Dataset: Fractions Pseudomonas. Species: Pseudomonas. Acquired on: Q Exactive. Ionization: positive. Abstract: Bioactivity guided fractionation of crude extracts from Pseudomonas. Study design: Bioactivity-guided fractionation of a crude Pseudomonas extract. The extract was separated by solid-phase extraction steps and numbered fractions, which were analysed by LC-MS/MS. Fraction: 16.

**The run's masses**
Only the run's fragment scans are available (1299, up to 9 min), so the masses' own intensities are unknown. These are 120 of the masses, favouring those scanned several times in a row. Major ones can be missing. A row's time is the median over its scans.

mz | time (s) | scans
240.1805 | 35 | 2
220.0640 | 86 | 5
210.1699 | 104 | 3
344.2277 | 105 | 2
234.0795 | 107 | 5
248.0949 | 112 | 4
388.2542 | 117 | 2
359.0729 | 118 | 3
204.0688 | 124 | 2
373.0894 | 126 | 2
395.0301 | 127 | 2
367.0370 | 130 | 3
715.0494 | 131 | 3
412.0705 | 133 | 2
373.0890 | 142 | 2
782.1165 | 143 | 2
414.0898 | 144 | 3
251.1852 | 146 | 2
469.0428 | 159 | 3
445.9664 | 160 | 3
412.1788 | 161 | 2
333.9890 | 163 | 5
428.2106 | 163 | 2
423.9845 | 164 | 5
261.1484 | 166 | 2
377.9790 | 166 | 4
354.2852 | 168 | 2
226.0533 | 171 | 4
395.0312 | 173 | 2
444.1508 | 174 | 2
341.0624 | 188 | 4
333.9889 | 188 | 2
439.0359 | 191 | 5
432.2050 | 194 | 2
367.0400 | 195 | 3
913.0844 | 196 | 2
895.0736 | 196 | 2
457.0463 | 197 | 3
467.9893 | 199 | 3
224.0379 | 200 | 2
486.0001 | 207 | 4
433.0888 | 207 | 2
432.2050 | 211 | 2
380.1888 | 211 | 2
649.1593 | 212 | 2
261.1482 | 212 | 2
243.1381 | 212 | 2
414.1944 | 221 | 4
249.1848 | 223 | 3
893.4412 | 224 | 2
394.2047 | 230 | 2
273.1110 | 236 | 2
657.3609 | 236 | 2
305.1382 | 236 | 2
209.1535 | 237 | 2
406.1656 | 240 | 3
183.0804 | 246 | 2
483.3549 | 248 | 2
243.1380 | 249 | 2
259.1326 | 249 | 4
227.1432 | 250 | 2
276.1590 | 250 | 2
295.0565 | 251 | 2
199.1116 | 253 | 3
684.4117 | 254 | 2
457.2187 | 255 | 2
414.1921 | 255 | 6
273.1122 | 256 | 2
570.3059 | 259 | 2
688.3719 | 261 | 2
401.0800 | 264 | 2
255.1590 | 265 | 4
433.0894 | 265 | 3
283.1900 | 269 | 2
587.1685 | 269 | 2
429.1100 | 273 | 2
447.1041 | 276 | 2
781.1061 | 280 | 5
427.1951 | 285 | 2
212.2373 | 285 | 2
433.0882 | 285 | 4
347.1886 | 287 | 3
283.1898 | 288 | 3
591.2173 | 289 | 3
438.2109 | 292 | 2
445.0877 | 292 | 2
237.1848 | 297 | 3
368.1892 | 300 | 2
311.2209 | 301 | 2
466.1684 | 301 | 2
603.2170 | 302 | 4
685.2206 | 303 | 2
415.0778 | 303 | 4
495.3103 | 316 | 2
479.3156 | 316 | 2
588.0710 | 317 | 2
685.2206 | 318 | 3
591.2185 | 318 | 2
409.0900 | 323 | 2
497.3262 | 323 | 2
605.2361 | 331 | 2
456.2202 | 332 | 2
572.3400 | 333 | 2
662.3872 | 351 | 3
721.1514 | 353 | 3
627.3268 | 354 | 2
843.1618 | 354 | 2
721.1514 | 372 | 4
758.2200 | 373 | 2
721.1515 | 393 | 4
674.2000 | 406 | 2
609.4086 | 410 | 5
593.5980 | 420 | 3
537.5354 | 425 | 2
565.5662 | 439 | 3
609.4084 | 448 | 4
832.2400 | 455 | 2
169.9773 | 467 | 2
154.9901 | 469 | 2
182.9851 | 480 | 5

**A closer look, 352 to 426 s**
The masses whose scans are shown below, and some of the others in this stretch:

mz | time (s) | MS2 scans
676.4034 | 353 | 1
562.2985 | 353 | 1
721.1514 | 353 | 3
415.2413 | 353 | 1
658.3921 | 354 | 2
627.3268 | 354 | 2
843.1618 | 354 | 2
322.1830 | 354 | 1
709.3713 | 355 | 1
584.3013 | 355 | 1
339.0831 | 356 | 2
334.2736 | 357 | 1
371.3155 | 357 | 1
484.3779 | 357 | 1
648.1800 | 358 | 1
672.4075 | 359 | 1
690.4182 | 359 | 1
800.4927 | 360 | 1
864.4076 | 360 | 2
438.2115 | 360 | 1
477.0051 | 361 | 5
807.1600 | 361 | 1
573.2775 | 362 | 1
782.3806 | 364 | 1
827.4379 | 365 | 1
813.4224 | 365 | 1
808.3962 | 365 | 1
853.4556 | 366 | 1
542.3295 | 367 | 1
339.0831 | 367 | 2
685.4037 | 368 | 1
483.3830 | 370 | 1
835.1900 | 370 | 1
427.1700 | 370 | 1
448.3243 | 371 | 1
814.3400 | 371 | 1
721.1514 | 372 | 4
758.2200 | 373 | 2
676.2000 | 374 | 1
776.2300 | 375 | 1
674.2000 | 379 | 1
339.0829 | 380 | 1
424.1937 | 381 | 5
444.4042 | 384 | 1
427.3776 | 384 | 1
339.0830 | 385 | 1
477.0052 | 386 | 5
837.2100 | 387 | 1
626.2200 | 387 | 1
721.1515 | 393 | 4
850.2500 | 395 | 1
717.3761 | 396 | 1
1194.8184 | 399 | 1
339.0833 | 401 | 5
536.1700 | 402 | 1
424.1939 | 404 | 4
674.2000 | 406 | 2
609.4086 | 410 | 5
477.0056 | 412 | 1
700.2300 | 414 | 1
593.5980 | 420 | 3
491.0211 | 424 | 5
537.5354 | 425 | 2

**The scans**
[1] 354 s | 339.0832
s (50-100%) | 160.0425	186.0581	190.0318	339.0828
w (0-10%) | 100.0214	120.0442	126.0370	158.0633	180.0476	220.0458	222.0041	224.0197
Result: Formula C15H18N2O3S2, ion [M+H]+. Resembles Pyochelin Methyl Ester (COC(=O)C1CSC(C2CSC(c3ccccc3O)=N2)N1C) but not peak for peak; possibly an isomer.
Peak formulas, by exact mass: 100.0214 C4H6NS+ | 120.0442 C7H6NO+ | 126.0370 C6H8NS+ | 158.0633 C7H12NOS+ | 160.0425 C6H10NO2S+ | 180.0476 C9H10NOS+ | 186.0581 C8H12NO2S+ | 190.0318 C10H8NOS+ | 222.0041 C10H8NOS2+ | 339.0828 C15H19N2O3S2+ (precursor)

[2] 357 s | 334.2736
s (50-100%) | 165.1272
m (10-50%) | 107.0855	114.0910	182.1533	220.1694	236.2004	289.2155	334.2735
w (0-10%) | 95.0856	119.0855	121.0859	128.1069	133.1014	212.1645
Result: Tentative composition C21H36NO2+. Confidence 0.63.
Peak formulas, by exact mass: 95.0856 C7H11+ | 107.0855 C8H11+ | 114.0910 C6H12NO+ | 119.0855 C9H11+ | 128.1069 C7H14NO+ | 133.1014 C10H13+ | 165.1272 C11H17O+ | 182.1533 C11H20NO+ | 212.1645 C12H22NO2+ | 220.1694 C14H22NO+ | 236.2004 C15H26NO+ (loss of C6H10O) | 289.2155 C19H29O2+ (loss of C2H7N) | 334.2735 C21H36NO2+ (precursor)

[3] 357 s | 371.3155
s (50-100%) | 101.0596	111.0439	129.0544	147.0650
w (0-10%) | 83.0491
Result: Level 3: C22H42O4 | [M+H]+ | Di(2-ethylhexyl) adipate or isomer | CCCCC(CC)COC(=O)CCCCC(=O)OCC(CC)CCCC.
Peak formulas, by exact mass: 83.0491 C5H7O+ | 101.0596 C5H9O2+ | 111.0439 C6H7O2+ | 129.0544 C6H9O3+ | 147.0650 C6H11O4+

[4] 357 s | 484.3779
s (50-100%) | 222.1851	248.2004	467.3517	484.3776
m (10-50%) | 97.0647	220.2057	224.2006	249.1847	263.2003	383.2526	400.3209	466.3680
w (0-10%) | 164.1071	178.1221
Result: Composition C31H50NO3+; not identified further. Confidence 0.98. Class: Benzopyrans.
Peak formulas, by exact mass: 97.0647 C6H9O+ | 164.1071 C10H14NO+ | 178.1221 C11H16NO+ | 220.2057 C15H26N+ | 222.1851 C14H24NO+ | 224.2006 C14H26NO+ | 248.2004 C16H26NO+ | 249.1847 C16H25O2+ | 263.2003 C17H27O2+ | 400.3209 C26H42NO2+ (loss of C5H8O) | 466.3680 C31H48NO2+ (loss of H2O) | 467.3517 C31H47O3+ (loss of NH3) | 484.3776 C31H50NO3+ (precursor)

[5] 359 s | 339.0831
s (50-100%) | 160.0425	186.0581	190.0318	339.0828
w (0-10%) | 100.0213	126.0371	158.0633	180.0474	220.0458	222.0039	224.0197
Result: Tentative: Pyochelin Methyl Ester (C15H18N2O3S2, [M+H]+), O=C(OC)C1CSC(C2CSC(c3ccccc3O)=N2)N1C, or a close isomer.
Peak formulas, by exact mass: 100.0213 C4H6NS+ | 126.0371 C6H8NS+ | 158.0633 C7H12NOS+ | 160.0425 C6H10NO2S+ | 180.0474 C9H10NOS+ | 186.0581 C8H12NO2S+ | 190.0318 C10H8NOS+ | 222.0039 C10H8NOS2+ | 339.0828 C15H19N2O3S2+ (precursor)

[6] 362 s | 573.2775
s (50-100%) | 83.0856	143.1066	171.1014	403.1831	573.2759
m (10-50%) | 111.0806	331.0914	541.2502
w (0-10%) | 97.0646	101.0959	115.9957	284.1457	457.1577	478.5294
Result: Losses from the precursor: CH4O to 541.2502. Small ions: 171.1014 C9H15O3+, 143.1066 C8H15O2+, 111.0806 C7H11O+, 97.0646 C6H9O+, 83.0856 C6H11+. Tentative formulas, best first: C28H42N2NaO9+ 0.08.

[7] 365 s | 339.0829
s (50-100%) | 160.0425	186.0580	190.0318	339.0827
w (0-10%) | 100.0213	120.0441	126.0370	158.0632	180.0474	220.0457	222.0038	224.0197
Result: Formula C15H18N2O3S2, ion [M+H]+. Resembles Pyochelin Methyl Ester (COC(=O)C1CSC(C2CSC(c3ccccc3O)=N2)N1C) but not peak for peak; possibly an isomer.
Peak formulas, by exact mass: 100.0213 C4H6NS+ | 120.0441 C7H6NO+ | 126.0370 C6H8NS+ | 158.0632 C7H12NOS+ | 160.0425 C6H10NO2S+ | 180.0474 C9H10NOS+ | 186.0580 C8H12NO2S+ | 190.0318 C10H8NOS+ | 222.0038 C10H8NOS2+ | 339.0827 C15H19N2O3S2+ (precursor)

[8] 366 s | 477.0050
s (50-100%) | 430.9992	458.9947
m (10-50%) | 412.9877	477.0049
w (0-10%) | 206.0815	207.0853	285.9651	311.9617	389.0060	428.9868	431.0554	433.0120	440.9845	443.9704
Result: Losses from the precursor: H2O to 458.9947, CH2O2 to 430.9992, CH2O2 + H2O to 412.9877. Tentative formulas, best first: C19H13N2O9S2+ 0.10.

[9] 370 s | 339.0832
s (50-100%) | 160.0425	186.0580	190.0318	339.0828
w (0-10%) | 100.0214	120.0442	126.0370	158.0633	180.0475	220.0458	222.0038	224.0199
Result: C15H18N2O3S2, [M+H]+: Pyochelin Methyl Ester or an isomer (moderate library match). COC(=O)C1CSC(C2CSC(c3ccccc3O)=N2)N1C.
Peak formulas, by exact mass: 100.0214 C4H6NS+ | 120.0442 C7H6NO+ | 126.0370 C6H8NS+ | 158.0633 C7H12NOS+ | 160.0425 C6H10NO2S+ | 180.0475 C9H10NOS+ | 186.0580 C8H12NO2S+ | 190.0318 C10H8NOS+ | 222.0038 C10H8NOS2+ | 339.0828 C15H19N2O3S2+ (precursor)

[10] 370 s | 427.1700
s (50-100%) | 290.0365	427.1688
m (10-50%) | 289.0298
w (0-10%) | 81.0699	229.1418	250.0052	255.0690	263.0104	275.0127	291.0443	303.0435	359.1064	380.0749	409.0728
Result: Losses from the precursor: C5H8 to 359.1064.

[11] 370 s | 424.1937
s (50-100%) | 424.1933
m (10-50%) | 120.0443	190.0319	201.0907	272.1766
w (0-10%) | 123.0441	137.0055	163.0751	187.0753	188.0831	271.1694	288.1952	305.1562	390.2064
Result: Level 4: C25H30NO3S+.
Peak formulas, by exact mass: 120.0443 C7H6NO+ | 123.0441 C7H7O2+ | 137.0055 C7H5OS+ | 163.0751 C10H11O2+ | 187.0753 C12H11O2+ | 190.0319 C10H8NOS+ | 201.0907 C13H13O2+ | 271.1694 C18H23O2+ | 272.1766 C18H24O2+• | 288.1952 C18H26NO2+ | 305.1562 C18H25O2S+ | 390.2064 C25H28NO3+ (loss of H2S) | 424.1933 C25H30NO3S+ (precursor)

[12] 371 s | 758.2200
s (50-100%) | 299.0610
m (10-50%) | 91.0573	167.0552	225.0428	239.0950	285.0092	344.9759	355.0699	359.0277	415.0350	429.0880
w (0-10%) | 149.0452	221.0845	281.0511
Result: Likely siloxane background ion. Confidence 0.95.

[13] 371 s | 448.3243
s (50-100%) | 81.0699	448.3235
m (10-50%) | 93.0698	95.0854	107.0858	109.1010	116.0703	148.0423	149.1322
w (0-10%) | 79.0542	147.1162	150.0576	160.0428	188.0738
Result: Small ions: 149.1322 C11H17+, 147.1162 C11H15+, 116.0703 C5H10NO2+, 109.1010 C8H13+, 107.0858 C8H11+, 95.0854 C7H11+, 93.0698 C7H9+, 81.0699 C6H9+, 79.0542 C6H7+. Tentative formulas, best first: C27H46NO2S+ 0.27.

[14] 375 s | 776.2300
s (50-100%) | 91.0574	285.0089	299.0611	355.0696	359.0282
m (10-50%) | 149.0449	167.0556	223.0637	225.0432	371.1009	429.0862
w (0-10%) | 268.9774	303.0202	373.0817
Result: Likely siloxane background ion. Confidence 0.95.

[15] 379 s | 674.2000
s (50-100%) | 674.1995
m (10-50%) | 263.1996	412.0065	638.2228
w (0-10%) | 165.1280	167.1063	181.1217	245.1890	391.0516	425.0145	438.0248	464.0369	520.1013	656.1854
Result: Losses from the precursor: HCl to 638.2228.

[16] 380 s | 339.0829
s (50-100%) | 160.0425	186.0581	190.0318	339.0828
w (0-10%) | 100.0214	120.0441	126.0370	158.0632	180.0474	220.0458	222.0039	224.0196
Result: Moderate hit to Pyochelin Methyl Ester, COC(=O)C1CSC(C2CSC(c3ccccc3O)=N2)N1C; C15H18N2O3S2 as [M+H]+. The formula is firmer than the structure.
Peak formulas, by exact mass: 100.0214 C4H6NS+ | 120.0441 C7H6NO+ | 126.0370 C6H8NS+ | 158.0632 C7H12NOS+ | 160.0425 C6H10NO2S+ | 180.0474 C9H10NOS+ | 186.0581 C8H12NO2S+ | 190.0318 C10H8NOS+ | 222.0039 C10H8NOS2+ | 339.0828 C15H19N2O3S2+ (precursor)

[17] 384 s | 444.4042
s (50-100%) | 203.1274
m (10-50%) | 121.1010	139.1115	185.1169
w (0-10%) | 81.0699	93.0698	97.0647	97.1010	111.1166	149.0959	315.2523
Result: Composition C26H54NO4+; not identified further. Confidence 1.00.
Peak formulas, by exact mass: 81.0699 C6H9+ | 121.1010 C9H13+ | 139.1115 C9H15O+ | 185.1169 C10H17O3+ | 203.1274 C10H19O4+

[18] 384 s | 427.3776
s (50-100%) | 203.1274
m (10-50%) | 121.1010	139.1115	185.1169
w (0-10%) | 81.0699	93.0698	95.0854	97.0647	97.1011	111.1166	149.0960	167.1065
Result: Ion C26H51O4+, likely [M+H]+ of C26H50O4; structure open. Confidence 0.99.
Possible structures for C26H50O4 [M+H]+ (probability): bis (2ethylhexyl) sebacate, CCCCC(CC)COC(=O)CCCCCCCCC(=O)OCC(CC)CCCC: 0.23 | Dioctyl sebacate, CCCCCCCCOC(=O)CCCCCCCCC(=O)OCCCCCCCC: 0.09 | 10-O-(2-ethylhexyl) 1-O-octyl decanedioate, CCCCCCCCOC(=O)CCCCCCCCC(=O)OCC(CC)CCCC: 0.05 | bis(6-methylheptyl) decanedioate, CC(C)CCCCCOC(=O)CCCCCCCCC(=O)OCCCCCC(C)C: 0.04 | not listed: 0.59
Peak formulas, by exact mass: 81.0699 C6H9+ | 93.0698 C7H9+ | 97.1011 C7H13+ | 121.1010 C9H13+ | 139.1115 C9H15O+ | 149.0960 C10H13O+ | 185.1169 C10H17O3+ | 203.1274 C10H19O4+

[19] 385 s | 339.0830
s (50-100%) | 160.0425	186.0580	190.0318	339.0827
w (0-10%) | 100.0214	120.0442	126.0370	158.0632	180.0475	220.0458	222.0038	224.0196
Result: Formula C15H18N2O3S2, ion [M+H]+. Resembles Pyochelin Methyl Ester (COC(=O)C1CSC(C2CSC(c3ccccc3O)=N2)N1C) but not peak for peak; possibly an isomer.
Peak formulas, by exact mass: 100.0214 C4H6NS+ | 120.0442 C7H6NO+ | 126.0370 C6H8NS+ | 158.0632 C7H12NOS+ | 160.0425 C6H10NO2S+ | 180.0475 C9H10NOS+ | 186.0580 C8H12NO2S+ | 190.0318 C10H8NOS+ | 222.0038 C10H8NOS2+ | 339.0827 C15H19N2O3S2+ (precursor)

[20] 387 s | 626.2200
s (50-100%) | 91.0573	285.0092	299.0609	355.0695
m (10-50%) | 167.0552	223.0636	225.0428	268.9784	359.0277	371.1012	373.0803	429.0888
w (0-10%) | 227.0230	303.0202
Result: Likely siloxane background ion. Confidence 0.95.

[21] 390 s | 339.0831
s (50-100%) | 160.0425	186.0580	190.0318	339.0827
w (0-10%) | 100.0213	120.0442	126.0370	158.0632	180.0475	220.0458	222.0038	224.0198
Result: [M+H]+ of C15H18N2O3S2. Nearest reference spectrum Pyochelin Methyl Ester, COC(=O)C1CSC(C2CSC(c3ccccc3O)=N2)N1C; the fit is partial, so an isomer is as likely.
Peak formulas, by exact mass: 100.0213 C4H6NS+ | 120.0442 C7H6NO+ | 126.0370 C6H8NS+ | 158.0632 C7H12NOS+ | 160.0425 C6H10NO2S+ | 180.0475 C9H10NOS+ | 186.0580 C8H12NO2S+ | 190.0318 C10H8NOS+ | 222.0038 C10H8NOS2+ | 339.0827 C15H19N2O3S2+ (precursor)

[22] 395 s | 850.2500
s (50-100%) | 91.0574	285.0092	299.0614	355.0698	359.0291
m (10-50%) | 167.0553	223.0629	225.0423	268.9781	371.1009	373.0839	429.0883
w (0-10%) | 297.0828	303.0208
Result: Likely siloxane background ion. Confidence 0.95.

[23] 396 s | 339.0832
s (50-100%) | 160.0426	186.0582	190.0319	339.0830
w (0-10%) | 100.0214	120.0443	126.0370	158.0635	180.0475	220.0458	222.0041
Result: C15H18N2O3S2, [M+H]+: Pyochelin Methyl Ester or an isomer (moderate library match). COC(=O)C1CSC(C2CSC(c3ccccc3O)=N2)N1C.
Peak formulas, by exact mass: 100.0214 C4H6NS+ | 120.0443 C7H6NO+ | 126.0370 C6H8NS+ | 158.0635 C7H12NOS+ | 160.0426 C6H10NO2S+ | 180.0475 C9H10NOS+ | 186.0582 C8H12NO2S+ | 190.0319 C10H8NOS+ | 222.0041 C10H8NOS2+ | 339.0830 C15H19N2O3S2+ (precursor)

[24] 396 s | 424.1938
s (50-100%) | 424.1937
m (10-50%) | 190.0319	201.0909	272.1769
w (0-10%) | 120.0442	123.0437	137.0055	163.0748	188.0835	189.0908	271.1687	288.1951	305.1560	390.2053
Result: Precursor ion composition C25H30NO3S+; no structure assigned.
Peak formulas, by exact mass: 120.0442 C7H6NO+ | 123.0437 C7H7O2+ | 137.0055 C7H5OS+ | 189.0908 C12H13O2+ | 190.0319 C10H8NOS+ | 201.0909 C13H13O2+ | 271.1687 C18H23O2+ | 272.1769 C18H24O2+• | 288.1951 C18H26NO2+ | 305.1560 C18H25O2S+ | 390.2053 C25H28NO3+ (loss of H2S) | 424.1937 C25H30NO3S+ (precursor)

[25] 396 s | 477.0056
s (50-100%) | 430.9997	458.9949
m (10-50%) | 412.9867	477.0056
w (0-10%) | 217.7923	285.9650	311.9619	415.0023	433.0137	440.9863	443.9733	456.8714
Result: Precursor ion composition C16H11BrFN8O4+; no structure assigned.
Peak formulas, by exact mass: 430.9997 C15H9BrFN8O2+ (loss of CH2O2) | 440.9863 C16H7BrFN8O2+ (loss of 2 H2O) | 458.9949 C16H9BrFN8O3+ (loss of H2O) | 477.0056 C16H11BrFN8O4+ (precursor)

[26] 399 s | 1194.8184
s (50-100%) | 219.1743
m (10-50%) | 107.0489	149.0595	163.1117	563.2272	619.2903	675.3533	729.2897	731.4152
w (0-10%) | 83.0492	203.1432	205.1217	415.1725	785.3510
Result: Likely Antioxidant 1010, CC(C)(C)c1cc(CCC(=O)OCC(COC(=O)CCc2cc(C(C)(C)C)c(O)c(C(C)(C)C)c2)(COC(=O)CCc2cc(C(C)(C)C)c(O)c(C(C)(C)C)c2)COC(=O)CCc2cc(C(C)(C)C)c(O)c(C(C)(C)C)c2)cc(C(C)(C)C)c1O (C73H108O12, [M+NH4]+). Confidence 0.85.
Possible structures for C73H108O12 [M+NH4]+ (probability): Antioxidant 1010, CC(C)(C)c1cc(CCC(=O)OCC(COC(=O)CCc2cc(C(C)(C)C)c(O)c(C(C)(C)C)c2)(COC(=O)CCc2cc(C(C)(C)C)c(O)c(C(C)(C)C)c2)COC(=O)CCc2cc(C(C)(C)C)c(O)c(C(C)(C)C)c2)cc(C(C)(C)C)c1O: 0.85 | not listed: 0.15
Peak formulas, by exact mass: 83.0492 C5H7O+ | 107.0489 C7H7O+ hydroxybenzyl | 149.0595 C9H9O2+ | 163.1117 C11H15O+ | 203.1432 C14H19O+ | 205.1217 C13H17O2+ | 219.1743 C15H23O+ from *Cc1cc(C(C)(C)C)c(O)c(C(C)(C)C)c1 | 675.3533 C40H51O9+ | 729.2897 C41H45O12+ | 731.4152 C44H59O9+ | 785.3510 C45H53O12+

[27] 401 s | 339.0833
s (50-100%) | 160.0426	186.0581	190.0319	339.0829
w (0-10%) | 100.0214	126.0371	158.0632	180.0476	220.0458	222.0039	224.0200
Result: Tentative: Pyochelin Methyl Ester (C15H18N2O3S2, [M+H]+), COC(=O)C1CSC(C2CSC(c3ccccc3O)=N2)N1C, or a close isomer.
Peak formulas, by exact mass: 100.0214 C4H6NS+ | 126.0371 C6H8NS+ | 158.0632 C7H12NOS+ | 160.0426 C6H10NO2S+ | 180.0476 C9H10NOS+ | 186.0581 C8H12NO2S+ | 190.0319 C10H8NOS+ | 222.0039 C10H8NOS2+ | 339.0829 C15H19N2O3S2+ (precursor)

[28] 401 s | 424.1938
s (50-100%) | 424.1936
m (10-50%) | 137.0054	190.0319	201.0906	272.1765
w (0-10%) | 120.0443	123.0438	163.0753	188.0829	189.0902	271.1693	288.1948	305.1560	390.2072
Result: Level 4: C25H30NO3S+.
Peak formulas, by exact mass: 120.0443 C7H6NO+ | 123.0438 C7H7O2+ | 137.0054 C7H5OS+ | 163.0753 C10H11O2+ | 189.0902 C12H13O2+ | 190.0319 C10H8NOS+ | 201.0906 C13H13O2+ | 271.1693 C18H23O2+ | 272.1765 C18H24O2+• | 288.1948 C18H26NO2+ | 305.1560 C18H25O2S+ | 390.2072 C25H28NO3+ (loss of H2S) | 424.1936 C25H30NO3S+ (precursor)

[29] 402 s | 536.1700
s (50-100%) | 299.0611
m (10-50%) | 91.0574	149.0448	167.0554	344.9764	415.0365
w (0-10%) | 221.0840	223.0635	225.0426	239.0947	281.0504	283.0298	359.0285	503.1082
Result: Likely siloxane background ion. Confidence 0.95.

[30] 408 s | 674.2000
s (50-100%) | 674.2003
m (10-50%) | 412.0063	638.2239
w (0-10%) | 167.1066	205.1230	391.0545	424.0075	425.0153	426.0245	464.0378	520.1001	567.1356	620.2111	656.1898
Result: Losses from the precursor: H2O to 656.1898, HCl to 638.2239. Small ions: 167.1066 C10H15O2+.

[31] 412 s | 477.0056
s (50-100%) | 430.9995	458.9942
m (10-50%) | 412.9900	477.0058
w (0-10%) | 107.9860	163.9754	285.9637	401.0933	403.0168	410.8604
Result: Losses from the precursor: H2O to 458.9942, CH2O2 to 430.9995, CH2O2 + H2O to 412.9900.

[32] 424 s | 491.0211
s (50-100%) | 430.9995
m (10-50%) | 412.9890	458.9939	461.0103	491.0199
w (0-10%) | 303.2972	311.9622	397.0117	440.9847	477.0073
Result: Losses from the precursor: CH2O to 461.0103, CH4O to 458.9939, C2H4O2 to 430.9995. Tentative formulas, best first: C20H15N2O9S2+ 0.13.

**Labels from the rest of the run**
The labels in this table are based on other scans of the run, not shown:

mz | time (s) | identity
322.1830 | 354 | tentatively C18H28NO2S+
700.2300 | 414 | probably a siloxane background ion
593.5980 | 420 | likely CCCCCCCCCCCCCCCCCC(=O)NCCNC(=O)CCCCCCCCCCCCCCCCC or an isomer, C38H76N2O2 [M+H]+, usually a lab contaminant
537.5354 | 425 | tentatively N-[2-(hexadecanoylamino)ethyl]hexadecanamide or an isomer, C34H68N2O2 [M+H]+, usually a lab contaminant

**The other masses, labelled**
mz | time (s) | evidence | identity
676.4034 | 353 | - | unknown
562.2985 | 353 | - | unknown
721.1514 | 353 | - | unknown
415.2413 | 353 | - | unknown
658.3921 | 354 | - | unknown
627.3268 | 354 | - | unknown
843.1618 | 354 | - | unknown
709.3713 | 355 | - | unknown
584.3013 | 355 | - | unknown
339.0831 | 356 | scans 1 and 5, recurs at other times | tentatively Pyochelin Methyl Ester or an isomer, C15H18N2O3S2 [M+H]+ (perhaps background, or a peak's tail)
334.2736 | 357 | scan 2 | tentatively C21H36NO2+
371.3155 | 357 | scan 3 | tentatively Di(2-ethylhexyl) adipate or an isomer, C22H42O4 [M+H]+, usually a lab contaminant
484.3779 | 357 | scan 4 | C31H50NO3+
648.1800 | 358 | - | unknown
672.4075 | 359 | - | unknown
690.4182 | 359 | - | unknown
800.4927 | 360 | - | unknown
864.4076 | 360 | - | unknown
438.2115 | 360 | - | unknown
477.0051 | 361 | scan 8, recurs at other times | unknown (perhaps background, or a peak's tail)
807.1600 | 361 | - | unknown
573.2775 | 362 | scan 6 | unknown
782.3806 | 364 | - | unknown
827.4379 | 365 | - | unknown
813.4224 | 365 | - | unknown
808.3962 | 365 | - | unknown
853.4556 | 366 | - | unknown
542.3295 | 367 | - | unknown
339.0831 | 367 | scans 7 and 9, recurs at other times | tentatively Pyochelin Methyl Ester or an isomer, C15H18N2O3S2 [M+H]+ (perhaps background, or a peak's tail)
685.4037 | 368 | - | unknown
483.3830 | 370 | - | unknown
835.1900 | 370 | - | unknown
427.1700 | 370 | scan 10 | unknown
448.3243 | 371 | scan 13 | unknown
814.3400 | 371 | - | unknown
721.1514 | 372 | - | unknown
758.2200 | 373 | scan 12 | probably a siloxane background ion
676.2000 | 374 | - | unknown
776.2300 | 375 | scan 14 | probably a siloxane background ion
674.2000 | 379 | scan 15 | unknown
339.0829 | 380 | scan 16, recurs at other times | tentatively Pyochelin Methyl Ester or an isomer, C15H18N2O3S2 [M+H]+ (perhaps background, or a peak's tail)
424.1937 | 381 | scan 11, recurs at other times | C25H30NO3S+ (perhaps background, or a peak's tail)
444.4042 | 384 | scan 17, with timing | probably [M+NH4]+ of the molecule that gives 427.3776 (C26H50O4)
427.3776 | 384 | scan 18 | probably C26H50O4 [M+H]+
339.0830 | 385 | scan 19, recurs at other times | tentatively Pyochelin Methyl Ester or an isomer, C15H18N2O3S2 [M+H]+ (perhaps background, or a peak's tail)
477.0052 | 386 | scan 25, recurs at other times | C16H11BrFN8O4+ (perhaps background, or a peak's tail)
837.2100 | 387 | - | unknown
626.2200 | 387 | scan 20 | probably a siloxane background ion
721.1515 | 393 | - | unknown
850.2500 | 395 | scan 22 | probably a siloxane background ion
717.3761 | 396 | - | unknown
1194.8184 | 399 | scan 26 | likely Antioxidant 1010, C73H108O12 [M+NH4]+, usually a lab contaminant
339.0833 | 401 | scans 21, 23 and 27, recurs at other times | tentatively Pyochelin Methyl Ester or an isomer, C15H18N2O3S2 [M+H]+ (perhaps background, or a peak's tail)
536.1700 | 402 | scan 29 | probably a siloxane background ion
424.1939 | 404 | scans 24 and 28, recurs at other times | C25H30NO3S+ (perhaps background, or a peak's tail)
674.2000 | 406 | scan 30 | unknown
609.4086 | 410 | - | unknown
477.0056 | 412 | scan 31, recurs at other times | unknown (perhaps background, or a peak's tail)
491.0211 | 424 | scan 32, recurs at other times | unknown (perhaps background, or a peak's tail)

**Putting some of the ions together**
- At 384 s, 2 masses probably come from one molecule, C26H50O4: 427.3776 [M+H]+ and 444.4042 [M+NH4]+.